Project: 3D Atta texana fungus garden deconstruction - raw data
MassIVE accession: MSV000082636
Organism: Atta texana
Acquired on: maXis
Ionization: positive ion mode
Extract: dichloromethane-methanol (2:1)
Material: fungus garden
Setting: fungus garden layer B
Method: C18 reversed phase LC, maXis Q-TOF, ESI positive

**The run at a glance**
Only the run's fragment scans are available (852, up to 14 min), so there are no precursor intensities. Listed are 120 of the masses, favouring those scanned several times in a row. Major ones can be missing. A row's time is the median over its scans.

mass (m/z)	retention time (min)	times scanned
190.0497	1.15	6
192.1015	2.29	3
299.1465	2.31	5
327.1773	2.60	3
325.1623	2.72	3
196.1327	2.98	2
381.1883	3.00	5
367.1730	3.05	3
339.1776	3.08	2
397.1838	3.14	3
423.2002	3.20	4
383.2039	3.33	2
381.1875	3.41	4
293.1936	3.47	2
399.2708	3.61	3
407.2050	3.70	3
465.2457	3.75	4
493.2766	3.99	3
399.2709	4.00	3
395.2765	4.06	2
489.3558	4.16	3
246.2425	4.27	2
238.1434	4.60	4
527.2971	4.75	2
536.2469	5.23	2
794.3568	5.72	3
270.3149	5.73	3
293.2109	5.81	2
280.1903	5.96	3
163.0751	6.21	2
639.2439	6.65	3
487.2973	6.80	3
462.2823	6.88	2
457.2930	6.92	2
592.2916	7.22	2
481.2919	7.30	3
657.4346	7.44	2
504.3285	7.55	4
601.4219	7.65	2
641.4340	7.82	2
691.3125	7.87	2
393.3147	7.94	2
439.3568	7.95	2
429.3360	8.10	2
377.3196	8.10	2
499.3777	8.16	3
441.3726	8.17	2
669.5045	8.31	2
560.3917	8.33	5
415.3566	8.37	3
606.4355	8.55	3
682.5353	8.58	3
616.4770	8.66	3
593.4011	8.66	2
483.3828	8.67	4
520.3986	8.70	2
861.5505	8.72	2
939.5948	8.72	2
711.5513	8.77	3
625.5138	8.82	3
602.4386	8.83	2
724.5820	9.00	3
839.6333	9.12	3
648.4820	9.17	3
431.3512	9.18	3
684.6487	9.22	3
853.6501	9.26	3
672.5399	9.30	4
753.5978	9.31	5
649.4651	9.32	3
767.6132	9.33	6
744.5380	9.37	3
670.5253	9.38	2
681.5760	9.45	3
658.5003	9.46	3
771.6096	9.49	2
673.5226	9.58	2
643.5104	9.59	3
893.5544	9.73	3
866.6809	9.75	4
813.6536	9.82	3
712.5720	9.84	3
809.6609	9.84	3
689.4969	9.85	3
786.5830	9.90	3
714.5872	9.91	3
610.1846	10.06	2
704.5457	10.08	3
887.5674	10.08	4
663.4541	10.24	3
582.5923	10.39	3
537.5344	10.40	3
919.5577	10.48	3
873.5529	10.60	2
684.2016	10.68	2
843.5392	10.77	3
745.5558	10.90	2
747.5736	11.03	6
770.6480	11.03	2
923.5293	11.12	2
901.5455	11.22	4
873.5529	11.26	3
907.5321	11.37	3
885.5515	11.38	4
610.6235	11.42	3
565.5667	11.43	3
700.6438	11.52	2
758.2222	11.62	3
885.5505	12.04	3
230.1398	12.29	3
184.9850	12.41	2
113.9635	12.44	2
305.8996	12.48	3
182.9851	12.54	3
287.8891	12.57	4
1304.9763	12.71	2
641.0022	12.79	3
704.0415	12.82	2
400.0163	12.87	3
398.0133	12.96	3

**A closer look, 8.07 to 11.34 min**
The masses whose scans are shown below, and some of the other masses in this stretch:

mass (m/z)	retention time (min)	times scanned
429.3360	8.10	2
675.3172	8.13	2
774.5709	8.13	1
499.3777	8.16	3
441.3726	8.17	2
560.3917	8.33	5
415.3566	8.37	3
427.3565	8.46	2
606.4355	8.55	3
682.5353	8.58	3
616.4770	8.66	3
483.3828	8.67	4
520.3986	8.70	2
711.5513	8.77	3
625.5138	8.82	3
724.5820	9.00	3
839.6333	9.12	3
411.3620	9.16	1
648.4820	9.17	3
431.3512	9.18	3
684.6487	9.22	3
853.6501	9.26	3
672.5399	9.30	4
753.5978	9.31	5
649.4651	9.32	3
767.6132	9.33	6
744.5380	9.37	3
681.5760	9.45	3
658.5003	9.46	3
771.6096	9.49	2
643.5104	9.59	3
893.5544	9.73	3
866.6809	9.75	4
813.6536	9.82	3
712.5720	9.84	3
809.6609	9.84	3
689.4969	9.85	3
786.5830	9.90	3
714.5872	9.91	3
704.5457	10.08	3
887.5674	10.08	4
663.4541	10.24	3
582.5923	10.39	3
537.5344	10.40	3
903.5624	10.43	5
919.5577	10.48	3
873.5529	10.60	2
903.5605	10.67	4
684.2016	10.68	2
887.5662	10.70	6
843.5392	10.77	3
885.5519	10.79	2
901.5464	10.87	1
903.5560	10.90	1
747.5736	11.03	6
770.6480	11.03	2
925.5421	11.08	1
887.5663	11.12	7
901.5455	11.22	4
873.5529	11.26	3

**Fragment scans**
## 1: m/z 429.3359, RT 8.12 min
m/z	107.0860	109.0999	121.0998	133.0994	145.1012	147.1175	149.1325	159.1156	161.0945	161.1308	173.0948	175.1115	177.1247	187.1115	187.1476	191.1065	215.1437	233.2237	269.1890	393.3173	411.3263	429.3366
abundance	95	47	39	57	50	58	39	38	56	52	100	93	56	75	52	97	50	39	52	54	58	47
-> Likely formula C28H44O3 ([M+H]+, ion C28H45O3+). Likely class: Steroids and steroid derivatives.
Chance of each structure for C28H44O3 [M+H]+:
0.30 Ergosterol peroxide, CC(C)C(C)C=CC(C)C1CCC2C1(C)CCC1C23C=CC2(CC(O)CCC12C)OO3
0.09 CC(C)CC=CC(C)C1CCC2C1(C)CCC1C23C=CC2(CC(C)(O)CCC12C)OO3
0.04 CC(C)C(C)C=CC(C)C1CCC2(C)C1CCC1C3(C)CCC(O)CC34C=CC12OO4
0.57 not listed
Fragment ions:
429.3366 precursor
411.3263 C28H43O2+ (loss of H2O)
269.1890 C19H25O+
215.1437 C15H19O+
191.1065 C12H15O2+
187.1476 C14H19+
187.1115 C13H15O+
175.1115 C12H15O+
149.1325 C11H17+
147.1175 C11H15+
145.1012 C11H13+
107.0860 C8H11+

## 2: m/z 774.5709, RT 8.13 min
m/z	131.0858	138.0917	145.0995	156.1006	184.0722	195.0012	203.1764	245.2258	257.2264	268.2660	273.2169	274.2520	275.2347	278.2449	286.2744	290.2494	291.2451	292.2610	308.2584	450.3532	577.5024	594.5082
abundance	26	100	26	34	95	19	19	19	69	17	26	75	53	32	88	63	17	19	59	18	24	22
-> Precursor loses C6H12O6 to 594.5082. Small ions: 138.0917 C8H12NO+, 131.0858 C10H11+.

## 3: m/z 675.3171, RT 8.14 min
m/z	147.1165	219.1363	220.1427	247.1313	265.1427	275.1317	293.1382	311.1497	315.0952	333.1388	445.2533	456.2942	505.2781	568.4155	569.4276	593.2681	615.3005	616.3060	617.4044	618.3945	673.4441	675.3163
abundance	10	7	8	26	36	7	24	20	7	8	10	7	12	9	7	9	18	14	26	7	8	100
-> Tentative composition C40H43N4O6+. This scan alone may not settle the call.
Fragment ions:
675.3163 precursor
593.2681 C39H35N3O3+•
505.2781 C29H37N4O4+
445.2533 C33H33O+
333.1388 C24H17N2+
275.1317 C19H17NO+•
265.1427 C15H21O4+
247.1313 C13H17N3O2+•
219.1363 C12H17N3O+•
147.1165 C11H15+

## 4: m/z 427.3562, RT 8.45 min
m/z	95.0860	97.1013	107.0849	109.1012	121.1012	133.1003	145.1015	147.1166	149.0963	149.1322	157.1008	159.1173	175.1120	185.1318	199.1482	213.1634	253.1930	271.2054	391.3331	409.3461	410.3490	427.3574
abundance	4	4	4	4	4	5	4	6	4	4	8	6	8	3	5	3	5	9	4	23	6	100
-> Likely formula C29H46O2 ([M+H]+, ion C29H47O2+). Likely class: Steroids and steroid derivatives.
Fragment ions:
427.3574 precursor
409.3461 C29H45O+ (loss of H2O)
271.2054 C19H27O+
213.1634 C16H21+
199.1482 C15H19+
185.1318 C14H17+
175.1120 C12H15O+
159.1173 C12H15+
157.1008 C12H13+
149.1322 C11H17+
149.0963 C10H13O+
147.1166 C11H15+
145.1015 C11H13+
133.1003 C10H13+
121.1012 C9H13+
109.1012 C8H13+
107.0849 C8H11+
97.1013 C7H13+
95.0860 C7H11+

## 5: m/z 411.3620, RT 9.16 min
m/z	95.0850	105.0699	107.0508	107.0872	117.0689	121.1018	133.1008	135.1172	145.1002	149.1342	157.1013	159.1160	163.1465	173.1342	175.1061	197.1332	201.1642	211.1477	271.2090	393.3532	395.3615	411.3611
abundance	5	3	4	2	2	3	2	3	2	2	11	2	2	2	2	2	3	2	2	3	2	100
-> Ion formula C29H47O+; adduct and structure open. Likely class: Steroids and steroid derivatives.
Chance of each structure for C29H46O [M+H]+:
0.14 CCC(C=CC(C)C1CCC2C3C=CC4CC(O)CCC4(C)C3=CCC12C)C(C)C
0.12 C=C(CCC(C)C1CC1C)C1CCC2C3CC=C4CC(O)CCC4(C)C3CCC12C
0.06 C=C(C(C)C)C1CC1C(C)C1CCC2C3CC=C4CC(O)CCC4(C)C3CCC12C
0.05 dehydrostigmasterol, CCC(C=CC(C)C1CCC2C3CC=C4CC(O)C=CC4(C)C3CCC12C)C(C)C
0.63 not listed
Fragment ions:
411.3611 precursor
393.3532 C29H45+ (loss of H2O)
211.1477 C16H19+
201.1642 C15H21+
197.1332 C15H17+
159.1160 C12H15+
157.1013 C12H13+
145.1002 C11H13+
135.1172 C10H15+
133.1008 C10H13+
121.1018 C9H13+
117.0689 C9H9+
105.0699 C8H9+
95.0850 C7H11+

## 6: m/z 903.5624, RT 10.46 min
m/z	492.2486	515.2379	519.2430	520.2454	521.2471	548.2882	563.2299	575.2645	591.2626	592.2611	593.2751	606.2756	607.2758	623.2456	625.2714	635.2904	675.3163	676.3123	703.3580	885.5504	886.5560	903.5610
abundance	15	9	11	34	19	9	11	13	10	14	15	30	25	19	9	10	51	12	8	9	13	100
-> Likely formula C55H74N4O7 ([M+H]+, ion C55H75N4O7+).
Fragment ions:
903.5610 precursor
886.5560 C55H74N4O6+•
885.5504 C55H73N4O6+ (loss of H2O)
703.3580 C43H49N3O6+•
676.3123 C41H44N2O7+•
675.3163 C40H43N4O6+
635.2904 C39H41NO7+•
593.2751 C35H37N4O5+
591.2626 C35H35N4O5+
575.2645 C35H35N4O4+
563.2299 C33H31N4O5+
492.2486 C28H34N3O5+

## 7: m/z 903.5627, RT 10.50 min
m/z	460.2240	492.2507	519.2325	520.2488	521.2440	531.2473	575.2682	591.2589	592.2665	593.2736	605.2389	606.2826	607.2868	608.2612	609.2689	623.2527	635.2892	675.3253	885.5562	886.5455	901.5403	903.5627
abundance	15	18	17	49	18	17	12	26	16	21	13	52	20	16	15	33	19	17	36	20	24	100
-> Likely formula C55H74N4O7 ([M+H]+, ion C55H75N4O7+). This scan alone may not settle the call.
Fragment ions:
903.5627 precursor
885.5562 C55H73N4O6+ (loss of H2O)
635.2892 C37H39N4O6+
623.2527 C35H35N4O7+
609.2689 C35H37N4O6+
608.2612 C37H38NO7+
606.2826 C38H40NO6+
605.2389 C35H33N4O6+
593.2736 C35H37N4O5+
592.2665 C37H38NO6+
591.2589 C35H35N4O5+
575.2682 C37H37NO5+•
531.2473 C31H35N2O6+
521.2440 C33H33N2O4+
520.2488 C34H34NO4+
460.2240 C27H30N3O4+

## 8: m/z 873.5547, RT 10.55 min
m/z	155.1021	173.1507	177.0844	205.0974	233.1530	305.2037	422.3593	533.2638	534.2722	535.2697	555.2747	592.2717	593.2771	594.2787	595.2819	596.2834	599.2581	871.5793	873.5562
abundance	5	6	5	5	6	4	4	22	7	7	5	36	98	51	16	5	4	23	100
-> Likely siloxane background ion. This scan alone may not settle the call.

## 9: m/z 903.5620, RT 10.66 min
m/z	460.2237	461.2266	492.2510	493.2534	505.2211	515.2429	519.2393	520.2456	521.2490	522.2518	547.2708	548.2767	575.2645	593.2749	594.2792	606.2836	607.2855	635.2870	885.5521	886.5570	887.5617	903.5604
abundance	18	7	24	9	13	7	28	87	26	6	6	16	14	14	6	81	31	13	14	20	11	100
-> Likely formula C55H74N4O7 ([M+H]+, ion C55H75N4O7+). This scan alone may not settle the call.
Fragment ions:
903.5604 precursor
886.5570 C55H74N4O6+•
885.5521 C55H73N4O6+ (loss of H2O)
635.2870 C37H39N4O6+
606.2836 C38H40NO6+
593.2749 C35H37N4O5+
575.2645 C35H35N4O4+
460.2237 C27H30N3O4+

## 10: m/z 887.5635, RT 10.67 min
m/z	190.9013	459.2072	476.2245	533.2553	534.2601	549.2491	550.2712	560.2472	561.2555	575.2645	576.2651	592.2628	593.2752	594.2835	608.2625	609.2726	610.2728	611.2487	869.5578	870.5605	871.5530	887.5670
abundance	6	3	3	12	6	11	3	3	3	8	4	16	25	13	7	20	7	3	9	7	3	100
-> Likely formula C55H74N4O6 ([M+H]+, ion C55H75N4O6+). This scan alone may not settle the call.
Chance of each structure for C55H74N4O6 [M+H]+:
0.12 Bacteriochlorophyll B, CC=C1c2cc3[nH]c4c(c3C)C(=O)C(C(=O)OC)c4c3nc(cc4[nH]c(cc(n2)C1C)c(C(C)=O)c4C)C(C)C3CCC(=O)OCC=C(C)CCCC(C)CCCC(C)CCCC(C)C
0.03 C=Cc1c(=CO)c2cc3nc(c4c5nc(cc6[nH]c(cc1[nH]2)c(C)c6CC)=C(C)C5=C(O)C4C(=O)OC)C(CCC(=O)OCC=C(C)CCCC(C)CCCC(C)CCCC(C)C)C3C
0.03 C=Cc1c2[nH]c(c1C)C=C1NC(=C3c4[nH]c(c(C)c4C(=O)C3C(=O)OC)C=c3[nH]c(c(C=O)c3CC)=C2)C(CCC(=O)OCC=C(C)CCCC(C)CCCC(C)CCCC(C)C)C1C
0.82 not listed
Fragment ions:
887.5670 precursor
871.5530 C55H73N3O6+•
870.5605 C55H74N4O5+•
869.5578 C55H73N4O5+ (loss of H2O)
609.2726 C35H37N4O6+
608.2625 C35H36N4O6+•
594.2835 C37H40NO6+
593.2752 C35H37N4O5+
575.2645 C35H35N4O4+
550.2712 C34H36N3O4+
549.2491 C33H33N4O4+
533.2553 C33H33N4O3+
476.2245 C35H28N2+•
459.2072 C31H27N2O2+

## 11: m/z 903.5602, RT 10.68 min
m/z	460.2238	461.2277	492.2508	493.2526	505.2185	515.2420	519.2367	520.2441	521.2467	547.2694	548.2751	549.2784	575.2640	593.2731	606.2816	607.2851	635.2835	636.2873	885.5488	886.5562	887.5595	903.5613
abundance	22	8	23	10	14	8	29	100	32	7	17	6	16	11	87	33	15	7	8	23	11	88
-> Likely formula C55H74N4O7 ([M+H]+, ion C55H75N4O7+). This scan alone may not settle the call.
Fragment ions:
903.5613 precursor
886.5562 C55H74N4O6+•
885.5488 C55H73N4O6+ (loss of H2O)
635.2835 C37H39N4O6+
606.2816 C38H40NO6+
593.2731 C35H37N4O5+
575.2640 C35H35N4O4+
548.2751 C31H38N3O6+
520.2441 C29H34N3O6+
505.2185 C28H31N3O6+•
460.2238 C27H30N3O4+

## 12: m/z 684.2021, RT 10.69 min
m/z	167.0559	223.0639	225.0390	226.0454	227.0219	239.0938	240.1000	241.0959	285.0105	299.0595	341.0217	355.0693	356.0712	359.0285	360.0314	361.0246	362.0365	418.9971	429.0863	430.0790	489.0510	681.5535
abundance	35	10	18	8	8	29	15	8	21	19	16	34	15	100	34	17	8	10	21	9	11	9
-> Likely siloxane background ion.

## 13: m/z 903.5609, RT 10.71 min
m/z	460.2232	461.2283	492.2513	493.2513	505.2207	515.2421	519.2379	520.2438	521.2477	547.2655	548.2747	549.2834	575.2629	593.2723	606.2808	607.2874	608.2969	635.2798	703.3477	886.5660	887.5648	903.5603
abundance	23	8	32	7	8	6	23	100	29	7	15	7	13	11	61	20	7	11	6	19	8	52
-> Likely formula C55H74N4O7 ([M+H]+, ion C55H75N4O7+). This scan alone may not settle the call.
Fragment ions:
903.5603 precursor
703.3477 C42H47N4O6+
606.2808 C36H38N4O5+•
593.2723 C35H37N4O5+
575.2629 C35H35N4O4+
548.2747 C31H38N3O6+
520.2438 C29H34N3O6+
493.2513 C37H33O+
460.2232 C27H30N3O4+

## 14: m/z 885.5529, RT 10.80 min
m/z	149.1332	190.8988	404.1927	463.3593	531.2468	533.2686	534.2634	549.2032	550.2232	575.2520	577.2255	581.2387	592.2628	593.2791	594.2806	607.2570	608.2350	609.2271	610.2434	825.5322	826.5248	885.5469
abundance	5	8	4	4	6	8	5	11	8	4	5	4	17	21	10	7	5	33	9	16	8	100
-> Tentative composition C55H73N4O6+.
Fragment ions:
885.5469 precursor
826.5248 C54H70N2O5+•
825.5322 C53H69N4O4+ (loss of C2H4O2)
607.2570 C35H35N4O6+
593.2791 C37H39NO6+•
581.2387 C33H33N4O6+
575.2520 C36H35N2O5+
550.2232 C34H32NO6+
549.2032 C33H29N2O6+
534.2634 C35H36NO4+
533.2686 C36H37O4+
531.2468 C31H35N2O6+
404.1927 C21H28N2O6+•
149.1332 C11H17+

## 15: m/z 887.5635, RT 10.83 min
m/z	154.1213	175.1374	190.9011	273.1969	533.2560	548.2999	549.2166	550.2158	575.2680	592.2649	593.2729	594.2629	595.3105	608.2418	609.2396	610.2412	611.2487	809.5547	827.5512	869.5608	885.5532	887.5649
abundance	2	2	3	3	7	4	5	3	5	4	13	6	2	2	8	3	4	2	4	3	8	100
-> Likely formula C55H74N4O6 ([M+H]+, ion C55H75N4O6+). Likely class: Tetrapyrroles and derivatives. This scan alone may not settle the call.
Fragment ions:
887.5649 precursor
869.5608 C55H73N4O5+ (loss of H2O)
595.3105 C41H41NO3+•
593.2729 C35H37N4O5+
592.2649 C35H36N4O5+•
575.2680 C37H37NO5+•
549.2166 C34H31NO6+•
548.2999 C33H42NO6+
533.2560 C33H33N4O3+
273.1969 C17H25N2O+

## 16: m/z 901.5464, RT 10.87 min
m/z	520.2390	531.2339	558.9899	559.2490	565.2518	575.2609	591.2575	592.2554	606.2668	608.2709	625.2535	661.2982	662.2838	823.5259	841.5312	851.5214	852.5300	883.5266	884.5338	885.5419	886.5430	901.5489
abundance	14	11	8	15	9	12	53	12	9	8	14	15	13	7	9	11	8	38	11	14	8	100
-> Tentative composition C55H73N4O7+. This scan alone may not settle the call.
Chance of each structure for C55H72N4O7 [M+H]+:
0.13 C=CC1=C(C)C2=NC1=CC1=NC(=C(CC)C1=CO)C=c1[nH]c3c(c1C)C(=O)C(O)(C(=O)OC)C=3C1=NC(=C2)C(C)C1CCC(=O)OCC=C(C)CCCC(C)CCCC(C)CCCC(C)C
0.06 C=CC1=C(C)C2=NC1=CC1=NC(=CC3=NC4=C(C5=NC(=C2)C(C)C5CCC(=O)OCC=C(C)CCCC(C)CCCC(C)CCCC(C)C)C2(C(=O)OC)OOC2(O)C4=C3C)C(CC)=C1C
0.03 C=CC1=C(C)C2=NC1=CC1=NC(=CC3=NC4=C(C5=NC(=C2)C(C)C5CCC(=O)OCC=C(C)CCCC(C)CCCC(C)CCCC(C)C)C(O)(C(=O)OC)OC(=O)C4=C3C)C(CC)=C1C (in silico)
0.78 not listed
Fragment ions:
901.5489 precursor
823.5259 C51H71N2O7+ (loss of C4H2N2)
662.2838 C39H40N3O7+
661.2982 C39H41N4O6+
592.2554 C36H36N2O6+•
591.2575 C35H35N4O5+
575.2609 C32H37N3O7+•
559.2490 C37H35O5+
531.2339 C30H33N3O6+•
520.2390 C38H32O2+•

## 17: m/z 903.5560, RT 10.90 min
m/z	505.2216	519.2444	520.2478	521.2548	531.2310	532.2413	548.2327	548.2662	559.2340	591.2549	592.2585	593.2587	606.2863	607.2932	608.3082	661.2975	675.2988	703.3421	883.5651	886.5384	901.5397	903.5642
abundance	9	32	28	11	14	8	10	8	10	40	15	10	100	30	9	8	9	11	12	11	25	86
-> Likely formula C55H74N4O7 ([M+H]+, ion C55H75N4O7+). This scan alone may not settle the call.
Fragment ions:
903.5642 precursor
886.5384 C55H72N3O7+ (loss of NH3)
608.3082 C37H42N3O5+
607.2932 C36H39N4O5+
606.2863 C38H40NO6+
559.2340 C34H31N4O4+
532.2413 C30H34N3O6+
520.2478 C34H34NO4+

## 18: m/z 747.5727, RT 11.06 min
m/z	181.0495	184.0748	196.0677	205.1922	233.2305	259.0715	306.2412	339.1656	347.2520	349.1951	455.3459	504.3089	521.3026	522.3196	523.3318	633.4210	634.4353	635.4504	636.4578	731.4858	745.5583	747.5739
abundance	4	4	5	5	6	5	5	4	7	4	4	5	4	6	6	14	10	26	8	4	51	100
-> Ranked ion formulas (unconfirmed): C40H79N2O10+, score 0.15.

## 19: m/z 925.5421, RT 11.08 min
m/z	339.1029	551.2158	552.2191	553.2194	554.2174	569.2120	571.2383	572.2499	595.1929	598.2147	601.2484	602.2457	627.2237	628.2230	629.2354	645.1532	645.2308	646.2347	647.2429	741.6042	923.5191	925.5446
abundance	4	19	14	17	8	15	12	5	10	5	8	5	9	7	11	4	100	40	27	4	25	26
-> Likely formula C55H74N4O7 ([M+Na]+, ion C55H74N4NaO7+). Likely class: Tetrapyrroles and derivatives. Another ion of the same compound would help confirm this.
Fragment ions:
925.5446 precursor
645.2308 C35H34N4NaO7+
629.2354 C35H34N4NaO6+
627.2237 C35H32N4NaO6+
572.2499 C34H35N3NaO4+
571.2383 C31H36N2NaO7+
569.2120 C30H32N3NaO7+•

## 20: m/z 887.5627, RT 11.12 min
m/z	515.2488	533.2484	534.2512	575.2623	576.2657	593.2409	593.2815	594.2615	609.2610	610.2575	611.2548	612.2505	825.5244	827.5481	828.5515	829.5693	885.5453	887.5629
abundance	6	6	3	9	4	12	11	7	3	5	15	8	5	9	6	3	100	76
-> Tentative composition C55H75N4O6+. This scan alone may not settle the call.

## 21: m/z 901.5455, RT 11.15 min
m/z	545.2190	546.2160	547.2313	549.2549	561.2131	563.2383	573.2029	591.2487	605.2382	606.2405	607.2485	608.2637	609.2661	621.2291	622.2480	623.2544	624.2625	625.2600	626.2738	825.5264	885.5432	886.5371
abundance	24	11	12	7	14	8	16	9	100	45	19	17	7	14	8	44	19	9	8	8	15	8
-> Likely formula C55H72N4O7 ([M+H]+, ion C55H73N4O7+). Likely class: Tetrapyrroles and derivatives.
Chance of each structure for C55H72N4O7 [M+H]+:
0.52 C=Cc1c(C)c2cc3nc(c4c5[nH]c(cc6nc(cc1[nH]2)C(C=O)=C6CC)c(C)c5C(=O)C4(O)C(=O)OC)C(CCC(=O)OCC=C(C)CCCC(C)CCCC(C)CCCC(C)C)C3C
0.48 not listed
Fragment ions:
608.2637 C37H38NO7+
605.2382 C35H33N4O6+
591.2487 C36H35N2O6+
573.2029 C35H29N2O6+
561.2131 C33H29N4O5+
546.2160 C34H30N2O5+•
545.2190 C33H29N4O4+

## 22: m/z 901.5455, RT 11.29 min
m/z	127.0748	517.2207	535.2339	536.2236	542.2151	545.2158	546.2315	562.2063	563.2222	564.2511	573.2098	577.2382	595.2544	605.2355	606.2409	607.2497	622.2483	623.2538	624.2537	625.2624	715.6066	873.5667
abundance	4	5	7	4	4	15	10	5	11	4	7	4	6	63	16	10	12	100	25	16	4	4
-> Tentative composition C55H73N4O7+. This scan alone may not settle the call.

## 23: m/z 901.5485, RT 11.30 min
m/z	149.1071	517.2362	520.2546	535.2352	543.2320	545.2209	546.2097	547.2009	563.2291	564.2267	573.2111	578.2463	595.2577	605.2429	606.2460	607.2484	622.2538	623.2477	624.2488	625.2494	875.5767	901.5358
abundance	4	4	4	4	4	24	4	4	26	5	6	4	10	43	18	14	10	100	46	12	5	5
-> Tentatively C=CC1=C(C)C2=NC1=CC1=NC(=C(CC)C1=CO)C=c1[nH]c3c(c1C)C(=O)C(O)(C(=O)OC)C=3C1=NC(=C2)C(C)C1CCC(=O)OCC=C(C)CCCC(C)CCCC(C)CCCC(C)C or a related isomer (C55H72N4O7, [M+H]+).
Fragment ions:
623.2477 C35H35N4O7+
622.2538 C36H36N3O7+
605.2429 C37H35NO7+•
595.2577 C34H35N4O6+
573.2111 C34H29N4O5+
563.2291 C33H31N4O5+
545.2209 C35H31NO5+•
517.2362 C35H33O4+

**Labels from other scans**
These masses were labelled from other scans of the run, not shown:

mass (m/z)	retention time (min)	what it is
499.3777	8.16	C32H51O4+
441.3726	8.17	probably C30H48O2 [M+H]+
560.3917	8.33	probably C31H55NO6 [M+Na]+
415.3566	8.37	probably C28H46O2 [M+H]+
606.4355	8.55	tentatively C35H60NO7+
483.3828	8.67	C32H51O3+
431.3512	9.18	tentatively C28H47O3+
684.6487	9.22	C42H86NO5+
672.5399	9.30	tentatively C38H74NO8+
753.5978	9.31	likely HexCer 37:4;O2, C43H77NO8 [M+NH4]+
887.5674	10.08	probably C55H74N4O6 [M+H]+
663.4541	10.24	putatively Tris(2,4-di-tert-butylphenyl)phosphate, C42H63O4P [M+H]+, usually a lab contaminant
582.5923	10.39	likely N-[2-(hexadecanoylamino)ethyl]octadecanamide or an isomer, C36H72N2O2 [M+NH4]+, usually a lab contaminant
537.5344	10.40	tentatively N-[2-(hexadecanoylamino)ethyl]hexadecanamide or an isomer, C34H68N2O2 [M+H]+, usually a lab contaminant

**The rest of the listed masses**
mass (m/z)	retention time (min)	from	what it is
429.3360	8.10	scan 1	probably C28H44O3 [M+H]+
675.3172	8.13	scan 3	tentatively C40H43N4O6+
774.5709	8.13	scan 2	no label
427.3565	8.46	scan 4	probably C29H46O2 [M+H]+
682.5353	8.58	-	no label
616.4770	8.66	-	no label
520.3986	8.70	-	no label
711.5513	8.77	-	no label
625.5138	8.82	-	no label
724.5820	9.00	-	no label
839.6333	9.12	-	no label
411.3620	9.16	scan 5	C29H47O+
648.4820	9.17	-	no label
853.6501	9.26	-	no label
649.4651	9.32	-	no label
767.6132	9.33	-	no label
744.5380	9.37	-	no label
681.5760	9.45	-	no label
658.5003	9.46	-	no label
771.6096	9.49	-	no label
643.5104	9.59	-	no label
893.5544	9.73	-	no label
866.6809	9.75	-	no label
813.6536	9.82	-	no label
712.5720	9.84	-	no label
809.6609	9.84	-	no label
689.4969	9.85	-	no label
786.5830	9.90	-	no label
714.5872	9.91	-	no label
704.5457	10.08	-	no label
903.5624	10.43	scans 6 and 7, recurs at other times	probably C55H74N4O7 [M+H]+ (perhaps background, or a peak's tail)
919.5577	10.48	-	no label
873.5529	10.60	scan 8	probably a siloxane background ion
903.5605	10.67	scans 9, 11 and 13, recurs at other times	probably C55H74N4O7 [M+H]+ (perhaps background, or a peak's tail)
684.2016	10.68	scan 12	probably a siloxane background ion
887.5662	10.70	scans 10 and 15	probably C55H74N4O6 [M+H]+
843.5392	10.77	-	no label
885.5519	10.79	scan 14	tentatively C55H73N4O6+
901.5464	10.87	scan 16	tentatively C55H73N4O7+
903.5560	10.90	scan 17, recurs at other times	probably C55H74N4O7 [M+H]+ (perhaps background, or a peak's tail)
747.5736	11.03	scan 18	no label
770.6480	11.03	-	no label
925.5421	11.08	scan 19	probably C55H74N4O7 [M+Na]+
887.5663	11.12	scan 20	tentatively C55H75N4O6+
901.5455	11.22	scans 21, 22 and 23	tentatively C=CC1=C(C)C2=NC1=CC1=NC(=C(CC)C1=CO)C=c1[nH]c3c(c1C)C(=O)C(O)(C(=O)OC)C=3C1=NC(=C2)C(C)C1CCC(=O)OCC=C(C)CCCC(C)CCCC(C)CCCC(C)C or an isomer, C55H72N4O7 [M+H]+
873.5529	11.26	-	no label